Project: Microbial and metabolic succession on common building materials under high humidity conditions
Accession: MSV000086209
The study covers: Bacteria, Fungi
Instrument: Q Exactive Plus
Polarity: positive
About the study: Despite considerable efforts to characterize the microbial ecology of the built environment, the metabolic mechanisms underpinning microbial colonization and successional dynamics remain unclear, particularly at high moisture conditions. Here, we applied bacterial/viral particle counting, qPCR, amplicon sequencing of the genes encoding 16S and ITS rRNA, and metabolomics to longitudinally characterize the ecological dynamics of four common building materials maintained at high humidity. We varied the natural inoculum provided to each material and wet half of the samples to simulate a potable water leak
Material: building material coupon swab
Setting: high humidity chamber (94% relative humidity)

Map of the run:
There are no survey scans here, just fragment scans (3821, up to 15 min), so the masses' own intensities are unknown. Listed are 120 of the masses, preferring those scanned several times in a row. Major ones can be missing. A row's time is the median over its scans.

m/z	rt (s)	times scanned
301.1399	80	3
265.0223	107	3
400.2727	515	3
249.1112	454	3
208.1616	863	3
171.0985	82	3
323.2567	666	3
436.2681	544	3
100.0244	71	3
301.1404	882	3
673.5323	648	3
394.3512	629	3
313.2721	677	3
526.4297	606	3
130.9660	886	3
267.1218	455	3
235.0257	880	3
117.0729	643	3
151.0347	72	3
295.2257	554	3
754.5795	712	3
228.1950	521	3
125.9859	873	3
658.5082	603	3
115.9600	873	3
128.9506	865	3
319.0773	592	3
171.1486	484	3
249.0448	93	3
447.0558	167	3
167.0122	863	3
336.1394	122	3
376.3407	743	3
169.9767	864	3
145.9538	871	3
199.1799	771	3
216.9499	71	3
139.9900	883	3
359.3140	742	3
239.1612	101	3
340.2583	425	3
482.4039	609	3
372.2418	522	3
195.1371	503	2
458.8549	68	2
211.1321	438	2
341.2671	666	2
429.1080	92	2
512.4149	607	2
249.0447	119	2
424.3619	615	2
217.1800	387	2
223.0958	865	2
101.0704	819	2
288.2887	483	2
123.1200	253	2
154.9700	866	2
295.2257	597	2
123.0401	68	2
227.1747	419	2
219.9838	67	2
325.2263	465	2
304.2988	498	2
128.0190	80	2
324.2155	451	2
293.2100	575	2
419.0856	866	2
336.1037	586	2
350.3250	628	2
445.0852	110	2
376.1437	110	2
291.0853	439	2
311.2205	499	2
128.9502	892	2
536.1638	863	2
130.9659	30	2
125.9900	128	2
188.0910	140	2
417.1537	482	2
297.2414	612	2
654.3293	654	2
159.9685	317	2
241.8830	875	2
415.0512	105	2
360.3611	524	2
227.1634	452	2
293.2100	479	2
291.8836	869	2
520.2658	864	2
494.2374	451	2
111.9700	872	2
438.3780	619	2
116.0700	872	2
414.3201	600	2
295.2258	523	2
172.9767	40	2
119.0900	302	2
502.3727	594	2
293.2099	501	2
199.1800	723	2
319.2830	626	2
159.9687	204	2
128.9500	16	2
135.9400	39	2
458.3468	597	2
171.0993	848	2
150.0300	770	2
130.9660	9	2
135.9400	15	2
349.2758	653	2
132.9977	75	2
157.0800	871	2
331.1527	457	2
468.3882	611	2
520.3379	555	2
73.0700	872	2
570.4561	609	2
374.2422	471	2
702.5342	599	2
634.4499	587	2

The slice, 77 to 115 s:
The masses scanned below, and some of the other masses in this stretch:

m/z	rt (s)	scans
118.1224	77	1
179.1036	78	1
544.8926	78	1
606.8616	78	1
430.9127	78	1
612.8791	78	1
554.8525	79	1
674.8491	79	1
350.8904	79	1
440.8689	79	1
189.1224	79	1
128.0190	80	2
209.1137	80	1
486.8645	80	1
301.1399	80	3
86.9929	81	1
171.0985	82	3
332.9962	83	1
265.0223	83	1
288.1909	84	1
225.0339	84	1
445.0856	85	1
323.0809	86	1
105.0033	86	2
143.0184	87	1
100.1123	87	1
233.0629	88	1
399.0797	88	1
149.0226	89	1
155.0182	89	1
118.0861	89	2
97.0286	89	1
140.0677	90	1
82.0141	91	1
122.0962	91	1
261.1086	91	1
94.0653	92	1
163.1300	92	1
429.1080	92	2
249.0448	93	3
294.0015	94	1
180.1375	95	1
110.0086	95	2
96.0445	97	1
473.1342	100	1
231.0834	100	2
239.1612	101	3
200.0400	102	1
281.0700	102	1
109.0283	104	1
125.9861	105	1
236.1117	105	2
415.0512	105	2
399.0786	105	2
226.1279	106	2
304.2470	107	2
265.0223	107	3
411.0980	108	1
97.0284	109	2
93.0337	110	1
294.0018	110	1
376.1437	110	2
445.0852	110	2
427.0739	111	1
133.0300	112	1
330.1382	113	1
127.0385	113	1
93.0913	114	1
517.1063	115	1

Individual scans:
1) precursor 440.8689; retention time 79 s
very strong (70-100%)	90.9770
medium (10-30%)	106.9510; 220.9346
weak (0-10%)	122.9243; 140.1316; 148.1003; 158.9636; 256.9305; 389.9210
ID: Reads as inorganic or metal-containing ion. This scan alone may not settle the call.

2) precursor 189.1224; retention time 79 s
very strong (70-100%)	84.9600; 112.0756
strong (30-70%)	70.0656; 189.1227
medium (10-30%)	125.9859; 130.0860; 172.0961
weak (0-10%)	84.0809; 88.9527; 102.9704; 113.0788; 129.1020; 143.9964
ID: Likely formula C8H16N2O3 ([M+H]+, ion C8H17N2O3+).
Fragment ions: m/z 189.1227 C8H17N2O3+ precursor; m/z 172.0961 C8H14NO3+; m/z 130.0860 C6H12NO2+; m/z 129.1020 C6H13N2O+; m/z 112.0756 C6H10NO+; m/z 84.0809 C5H10N+; m/z 70.0656 C4H8N+
Chance of each structure for C8H16N2O3 [M+H]+: CC(=O)NCCCC(N)CC(=O)O, p=30%; N-alpha-acetyllysine, CC(=O)NC(CCCCN)C(=O)O, p=11%; not listed, p=59%

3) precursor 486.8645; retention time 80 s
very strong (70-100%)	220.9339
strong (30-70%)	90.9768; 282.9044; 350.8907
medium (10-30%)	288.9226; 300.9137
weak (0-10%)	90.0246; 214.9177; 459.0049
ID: Reads as inorganic or metal-containing ion.

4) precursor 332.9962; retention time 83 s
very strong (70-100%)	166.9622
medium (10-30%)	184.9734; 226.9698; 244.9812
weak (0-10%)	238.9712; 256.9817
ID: Reads as inorganic or metal-containing ion.

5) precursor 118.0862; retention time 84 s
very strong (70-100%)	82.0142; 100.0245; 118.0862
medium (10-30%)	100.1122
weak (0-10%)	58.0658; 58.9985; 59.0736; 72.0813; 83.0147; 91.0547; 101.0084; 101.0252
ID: Composition C5H12NO2+; not identified further. Some main peaks are unassigned, so the spectrum may be mixed.

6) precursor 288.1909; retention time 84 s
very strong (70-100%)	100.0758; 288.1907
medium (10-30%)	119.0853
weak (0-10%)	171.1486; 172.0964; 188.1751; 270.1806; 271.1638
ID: Likely N1-acetyl,N8-succinylspermidine, CC(=O)NCCCNCCCCNC(=O)CCC(=O)O (C13H25N3O4, [M+H]+).
Fragment ions: m/z 288.1907 C13H26N3O4+ precursor; m/z 271.1638 C13H23N2O4+; m/z 270.1806 C13H24N3O3+; m/z 188.1751 C9H22N3O+; m/z 172.0964 C8H14NO3+; m/z 171.1486 C9H19N2O+; m/z 119.0853 C9H11+; m/z 100.0758 C5H10NO+
Chance of each structure for C13H25N3O4 [M+H]+: N1-acetyl,N8-succinylspermidine, CC(=O)NCCCNCCCCNC(=O)CCC(=O)O, p=72%; N1-succinyl,N8-acetylspermidine, CC(=O)NCCCCNCCCNC(=O)CCC(=O)O, p=6%; not listed, p=22%

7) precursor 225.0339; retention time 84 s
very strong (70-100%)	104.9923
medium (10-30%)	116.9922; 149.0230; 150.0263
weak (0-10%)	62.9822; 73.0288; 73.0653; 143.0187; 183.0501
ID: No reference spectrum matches. Formula candidates: C5H9N2O8+ 0.23. Low-mass fragments fit 73.0288 C3H5O2+.

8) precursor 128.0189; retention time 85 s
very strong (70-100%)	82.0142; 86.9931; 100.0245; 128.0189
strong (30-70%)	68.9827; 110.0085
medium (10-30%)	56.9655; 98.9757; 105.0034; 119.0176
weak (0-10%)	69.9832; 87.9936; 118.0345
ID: Reads as magnesium adduct ion (MgC3H6NO3+).

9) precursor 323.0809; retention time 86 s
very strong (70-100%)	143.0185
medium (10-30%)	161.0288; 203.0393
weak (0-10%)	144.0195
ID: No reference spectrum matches. Formula: undetermined. Precursor loses C6H10O5 to 161.0288, C6H12O6 to 143.0185.

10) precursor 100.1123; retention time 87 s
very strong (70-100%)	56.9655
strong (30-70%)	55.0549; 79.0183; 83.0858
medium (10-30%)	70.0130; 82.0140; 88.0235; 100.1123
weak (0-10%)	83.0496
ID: Composition C6H14N+; not identified further.

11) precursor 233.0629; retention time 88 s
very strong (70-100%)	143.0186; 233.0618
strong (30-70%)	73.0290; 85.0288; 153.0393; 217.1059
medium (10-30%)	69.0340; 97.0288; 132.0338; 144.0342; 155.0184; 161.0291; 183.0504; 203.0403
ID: Best ion formula, uncertain: C7H14NaO7+. This spectrum alone may not be enough to confirm it.
Fragment ions: m/z 233.0618 C7H14NaO7+ precursor; m/z 183.0504 C5H11O7+; m/z 153.0393 C4H9O6+; m/z 97.0288 C5H5O2+; m/z 85.0288 C4H5O2+; m/z 73.0290 C3H5O2+; m/z 69.0340 C4H5O+

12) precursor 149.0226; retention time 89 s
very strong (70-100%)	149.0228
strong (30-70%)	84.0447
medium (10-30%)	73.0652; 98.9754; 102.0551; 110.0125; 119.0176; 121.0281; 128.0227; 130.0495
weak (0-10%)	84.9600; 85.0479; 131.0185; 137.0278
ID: Best ion formula, uncertain: C8H5O3+. This scan alone may not settle the call. Some main peaks are unassigned, so the spectrum may be mixed.

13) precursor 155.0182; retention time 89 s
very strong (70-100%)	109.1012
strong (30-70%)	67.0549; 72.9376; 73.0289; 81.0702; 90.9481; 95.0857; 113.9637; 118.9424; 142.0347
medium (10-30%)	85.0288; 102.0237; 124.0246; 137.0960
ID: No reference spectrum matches. Formula: undetermined. Low-mass fragments fit 85.0288 C4H5O2+, 67.0549 C5H7+.

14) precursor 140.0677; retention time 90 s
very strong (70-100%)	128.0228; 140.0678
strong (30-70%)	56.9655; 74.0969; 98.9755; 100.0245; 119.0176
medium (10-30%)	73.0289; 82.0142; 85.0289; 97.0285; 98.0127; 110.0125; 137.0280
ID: Composition C5H11NNaO2+; not identified further. Another ion of the same compound would help confirm this. Some main peaks are unassigned, so the spectrum may be mixed.

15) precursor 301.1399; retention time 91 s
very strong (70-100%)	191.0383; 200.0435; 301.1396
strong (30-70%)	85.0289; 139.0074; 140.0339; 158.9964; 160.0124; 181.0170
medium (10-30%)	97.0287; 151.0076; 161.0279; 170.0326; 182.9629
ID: Best ion formula, uncertain: C16H22NaO4+. This scan alone may not settle the call.

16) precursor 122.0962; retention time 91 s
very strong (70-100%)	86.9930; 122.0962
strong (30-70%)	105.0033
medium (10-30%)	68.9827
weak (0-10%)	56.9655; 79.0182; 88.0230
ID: Composition C8H12N+; not identified further. This scan alone may not settle the call. Some main peaks are unassigned, so the spectrum may be mixed.

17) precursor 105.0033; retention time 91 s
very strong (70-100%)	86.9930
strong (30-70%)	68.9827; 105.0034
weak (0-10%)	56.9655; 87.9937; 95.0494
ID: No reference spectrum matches. Formula: undetermined. Precursor loses H2O to 86.9930, 2 H2O to 68.9827.

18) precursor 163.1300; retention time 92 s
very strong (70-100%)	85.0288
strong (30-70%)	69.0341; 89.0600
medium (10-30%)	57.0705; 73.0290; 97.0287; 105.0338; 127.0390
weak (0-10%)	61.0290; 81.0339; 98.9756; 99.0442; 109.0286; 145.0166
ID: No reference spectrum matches. Formula: undetermined. Low-mass fragments fit 89.0600 C4H9O2+. Commonly read as 89.0600 (polyethylene glycol unit), though other structures fit.

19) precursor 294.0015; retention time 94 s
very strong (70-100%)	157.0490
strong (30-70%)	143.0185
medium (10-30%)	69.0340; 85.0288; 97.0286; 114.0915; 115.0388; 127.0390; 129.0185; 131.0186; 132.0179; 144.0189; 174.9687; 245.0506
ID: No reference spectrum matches. Formula: undetermined. Low-mass fragments fit 129.0185 C5H5O4+, 127.0390 C6H7O3+, 115.0388 C5H7O3+, 97.0286 C5H5O2+, 85.0288 C4H5O2+, 69.0340 C4H5O+.

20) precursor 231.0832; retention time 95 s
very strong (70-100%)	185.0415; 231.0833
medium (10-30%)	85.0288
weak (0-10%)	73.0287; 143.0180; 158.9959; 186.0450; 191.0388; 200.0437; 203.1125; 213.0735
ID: Likely formula C8H16O6 ([M+Na]+, ion C8H16NaO6+).
Fragment ions: m/z 231.0833 C8H16NaO6+ precursor; m/z 213.0735 C8H14NaO5+; m/z 185.0415 C6H10NaO5+; m/z 85.0288 C4H5O2+; m/z 73.0287 C3H5O2+
Chance of each structure for C8H16O6 [M+Na]+: Eleutheroside C, CCOC1OC(CO)C(O)C(O)C1O, p=10%; ethyl beta-fructopyranoside, CCOC1(CO)OCC(O)C(O)C1O, p=6%; Ethyl alpha-fructofuranoside, CCOC1(CO)OC(CO)C(O)C1O, p=5%; not listed, p=79%

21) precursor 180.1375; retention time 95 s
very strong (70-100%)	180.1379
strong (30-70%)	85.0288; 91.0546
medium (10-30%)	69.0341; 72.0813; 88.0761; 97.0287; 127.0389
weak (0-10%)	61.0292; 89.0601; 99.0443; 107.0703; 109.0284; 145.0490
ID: Composition C11H18NO+; not identified further. Likely class: Benzene and substituted derivatives.
Fragment ions: m/z 180.1379 C11H18NO+ precursor; m/z 91.0546 C7H7+; m/z 88.0761 C4H10NO+; m/z 72.0813 C4H10N+; m/z 69.0341 C4H5O+
Chance of each structure for C11H18NO [M]+: benzyl-(2-hydroxyethyl)-dimethylazanium, C[N+](C)(CCO)Cc1ccccc1, p=18%; not listed, p=82%

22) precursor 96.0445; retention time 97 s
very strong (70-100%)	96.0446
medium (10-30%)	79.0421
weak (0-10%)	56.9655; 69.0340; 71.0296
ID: Likely formula C5H5NO ([M+H]+, ion C5H6NO+).
Fragment ions: m/z 96.0446 C5H6NO+ precursor; m/z 79.0421 C5H5N+•; m/z 69.0340 C4H5O+
Chance of each structure for C5H5NO [M+H]+: Pyridine-N-oxide, [O-][n+]1ccccc1, p=24%; not listed, p=76%

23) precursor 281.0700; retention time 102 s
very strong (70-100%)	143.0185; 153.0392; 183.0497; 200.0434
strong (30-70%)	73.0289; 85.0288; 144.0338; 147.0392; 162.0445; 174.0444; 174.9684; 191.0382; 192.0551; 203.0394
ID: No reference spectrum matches. Formula: undetermined. Low-mass fragments fit 85.0288 C4H5O2+, 73.0289 C3H5O2+.

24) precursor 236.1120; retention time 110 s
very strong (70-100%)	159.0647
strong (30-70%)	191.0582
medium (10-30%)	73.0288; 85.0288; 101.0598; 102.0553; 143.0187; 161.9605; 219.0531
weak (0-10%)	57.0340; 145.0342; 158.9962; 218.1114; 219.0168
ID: Composition C9H18NO6+; not identified further.
Fragment ions: m/z 159.0647 C7H11O4+; m/z 101.0598 C5H9O2+; m/z 85.0288 C4H5O2+; m/z 73.0288 C3H5O2+; m/z 57.0340 C3H5O+

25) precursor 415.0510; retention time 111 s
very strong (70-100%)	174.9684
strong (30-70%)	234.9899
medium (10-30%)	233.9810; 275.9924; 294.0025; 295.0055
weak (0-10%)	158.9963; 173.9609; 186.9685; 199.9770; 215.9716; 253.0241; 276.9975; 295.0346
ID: Reads as inorganic or metal-containing ion.

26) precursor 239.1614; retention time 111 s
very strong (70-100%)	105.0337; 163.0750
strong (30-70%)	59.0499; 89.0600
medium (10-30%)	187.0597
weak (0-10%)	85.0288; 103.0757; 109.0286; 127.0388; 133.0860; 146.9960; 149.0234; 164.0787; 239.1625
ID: Best ion formula, uncertain: C12H24NaO3+. Another ion of the same compound would help confirm this.

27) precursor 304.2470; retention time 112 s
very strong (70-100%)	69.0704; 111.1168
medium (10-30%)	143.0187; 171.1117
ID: Tentatively 2,2,4-Trimethyl-1,3-pentadienol diisobutyrate, CC(C)C(=O)OCC(C)(C)C(OC(=O)C(C)C)C(C)C (C16H30O4, [M+NH4]+). Likely class: Carboxylic acids and derivatives.
Fragment ions: m/z 111.1168 C8H15+; m/z 69.0704 C5H9+
Chance of each structure for C16H30O4 [M+NH4]+: 2,2,4-Trimethyl-1,3-pentadienol diisobutyrate, CC(C)C(=O)OCC(C)(C)C(OC(=O)C(C)C)C(C)C, p=64%; (3-butanoyloxy-2,2,4-trimethylpentyl) butanoate, CCCC(=O)OCC(C)(C)C(OC(=O)CCC)C(C)C, p=4%; not listed, p=32%

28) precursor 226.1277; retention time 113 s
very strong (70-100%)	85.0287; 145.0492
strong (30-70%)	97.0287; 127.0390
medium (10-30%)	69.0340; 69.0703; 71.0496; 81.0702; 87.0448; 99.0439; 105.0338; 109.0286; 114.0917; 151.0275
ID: [M+NH4]+ of C8H16O6; a weak lead is Eleutheroside C, CCOC1OC(CO)C(O)C(O)C1O or something close to it. Likely class: Organooxygen compounds.
Fragment ions: m/z 145.0492 C6H9O4+; m/z 127.0390 C6H7O3+; m/z 109.0286 C6H5O2+; m/z 105.0338 C7H5O+; m/z 99.0439 C5H7O2+; m/z 97.0287 C5H5O2+; m/z 87.0448 C4H7O2+; m/z 85.0287 C4H5O2+; m/z 81.0702 C6H9+; m/z 71.0496 C4H7O+; m/z 69.0703 C5H9+; m/z 69.0340 C4H5O+

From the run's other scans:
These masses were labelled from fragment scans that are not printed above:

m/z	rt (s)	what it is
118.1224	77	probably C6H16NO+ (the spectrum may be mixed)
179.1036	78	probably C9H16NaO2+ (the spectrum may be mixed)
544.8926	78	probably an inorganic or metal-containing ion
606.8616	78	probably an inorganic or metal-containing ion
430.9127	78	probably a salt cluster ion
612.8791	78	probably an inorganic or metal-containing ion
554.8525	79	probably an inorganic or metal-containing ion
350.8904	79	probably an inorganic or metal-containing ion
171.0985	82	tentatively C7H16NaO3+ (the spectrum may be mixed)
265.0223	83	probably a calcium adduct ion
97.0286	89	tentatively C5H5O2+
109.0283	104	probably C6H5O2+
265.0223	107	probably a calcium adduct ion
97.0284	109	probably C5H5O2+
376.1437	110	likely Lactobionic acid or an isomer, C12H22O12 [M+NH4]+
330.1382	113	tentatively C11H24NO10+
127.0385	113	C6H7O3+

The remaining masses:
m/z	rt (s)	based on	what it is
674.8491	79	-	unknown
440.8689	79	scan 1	probably an inorganic or metal-containing ion
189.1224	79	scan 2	probably C8H16N2O3 [M+H]+
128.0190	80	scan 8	probably a magnesium adduct ion
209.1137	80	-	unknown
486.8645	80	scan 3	probably an inorganic or metal-containing ion
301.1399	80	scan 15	tentatively C16H22NaO4+
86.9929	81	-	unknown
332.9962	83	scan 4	probably an inorganic or metal-containing ion
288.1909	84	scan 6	likely N1-acetyl,N8-succinylspermidine, C13H25N3O4 [M+H]+
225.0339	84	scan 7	unknown
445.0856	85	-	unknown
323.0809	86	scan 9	unknown
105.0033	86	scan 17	unknown
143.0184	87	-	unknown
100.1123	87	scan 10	probably C6H14N+
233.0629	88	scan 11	tentatively C7H14NaO7+
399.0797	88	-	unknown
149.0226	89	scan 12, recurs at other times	tentatively C8H5O3+ (the spectrum may be mixed) (perhaps background, or a peak's tail)
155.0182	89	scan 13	unknown
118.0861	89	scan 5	probably C5H12NO2+ (the spectrum may be mixed)
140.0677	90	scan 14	probably C5H11NNaO2+ (the spectrum may be mixed)
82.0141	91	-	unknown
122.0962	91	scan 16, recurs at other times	probably C8H12N+ (the spectrum may be mixed) (perhaps background, or a peak's tail)
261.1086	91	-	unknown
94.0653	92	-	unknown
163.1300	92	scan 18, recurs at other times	unknown (perhaps background, or a peak's tail)
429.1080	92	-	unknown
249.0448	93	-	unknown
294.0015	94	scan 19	unknown
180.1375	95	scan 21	C11H18NO+
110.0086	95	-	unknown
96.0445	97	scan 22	probably C5H5NO [M+H]+
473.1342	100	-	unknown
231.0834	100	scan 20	probably C8H16O6 [M+Na]+
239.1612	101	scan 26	tentatively C12H24NaO3+
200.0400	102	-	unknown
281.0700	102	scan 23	unknown
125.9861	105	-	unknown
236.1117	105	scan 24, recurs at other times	C9H18NO6+ (perhaps background, or a peak's tail)
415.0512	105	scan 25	probably an inorganic or metal-containing ion
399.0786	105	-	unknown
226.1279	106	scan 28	tentatively Eleutheroside C or an isomer, C8H16O6 [M+NH4]+
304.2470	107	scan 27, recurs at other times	tentatively 2,2,4-Trimethyl-1,3-pentadienol diisobutyrate, C16H30O4 [M+NH4]+, usually a lab contaminant (perhaps background, or a peak's tail)
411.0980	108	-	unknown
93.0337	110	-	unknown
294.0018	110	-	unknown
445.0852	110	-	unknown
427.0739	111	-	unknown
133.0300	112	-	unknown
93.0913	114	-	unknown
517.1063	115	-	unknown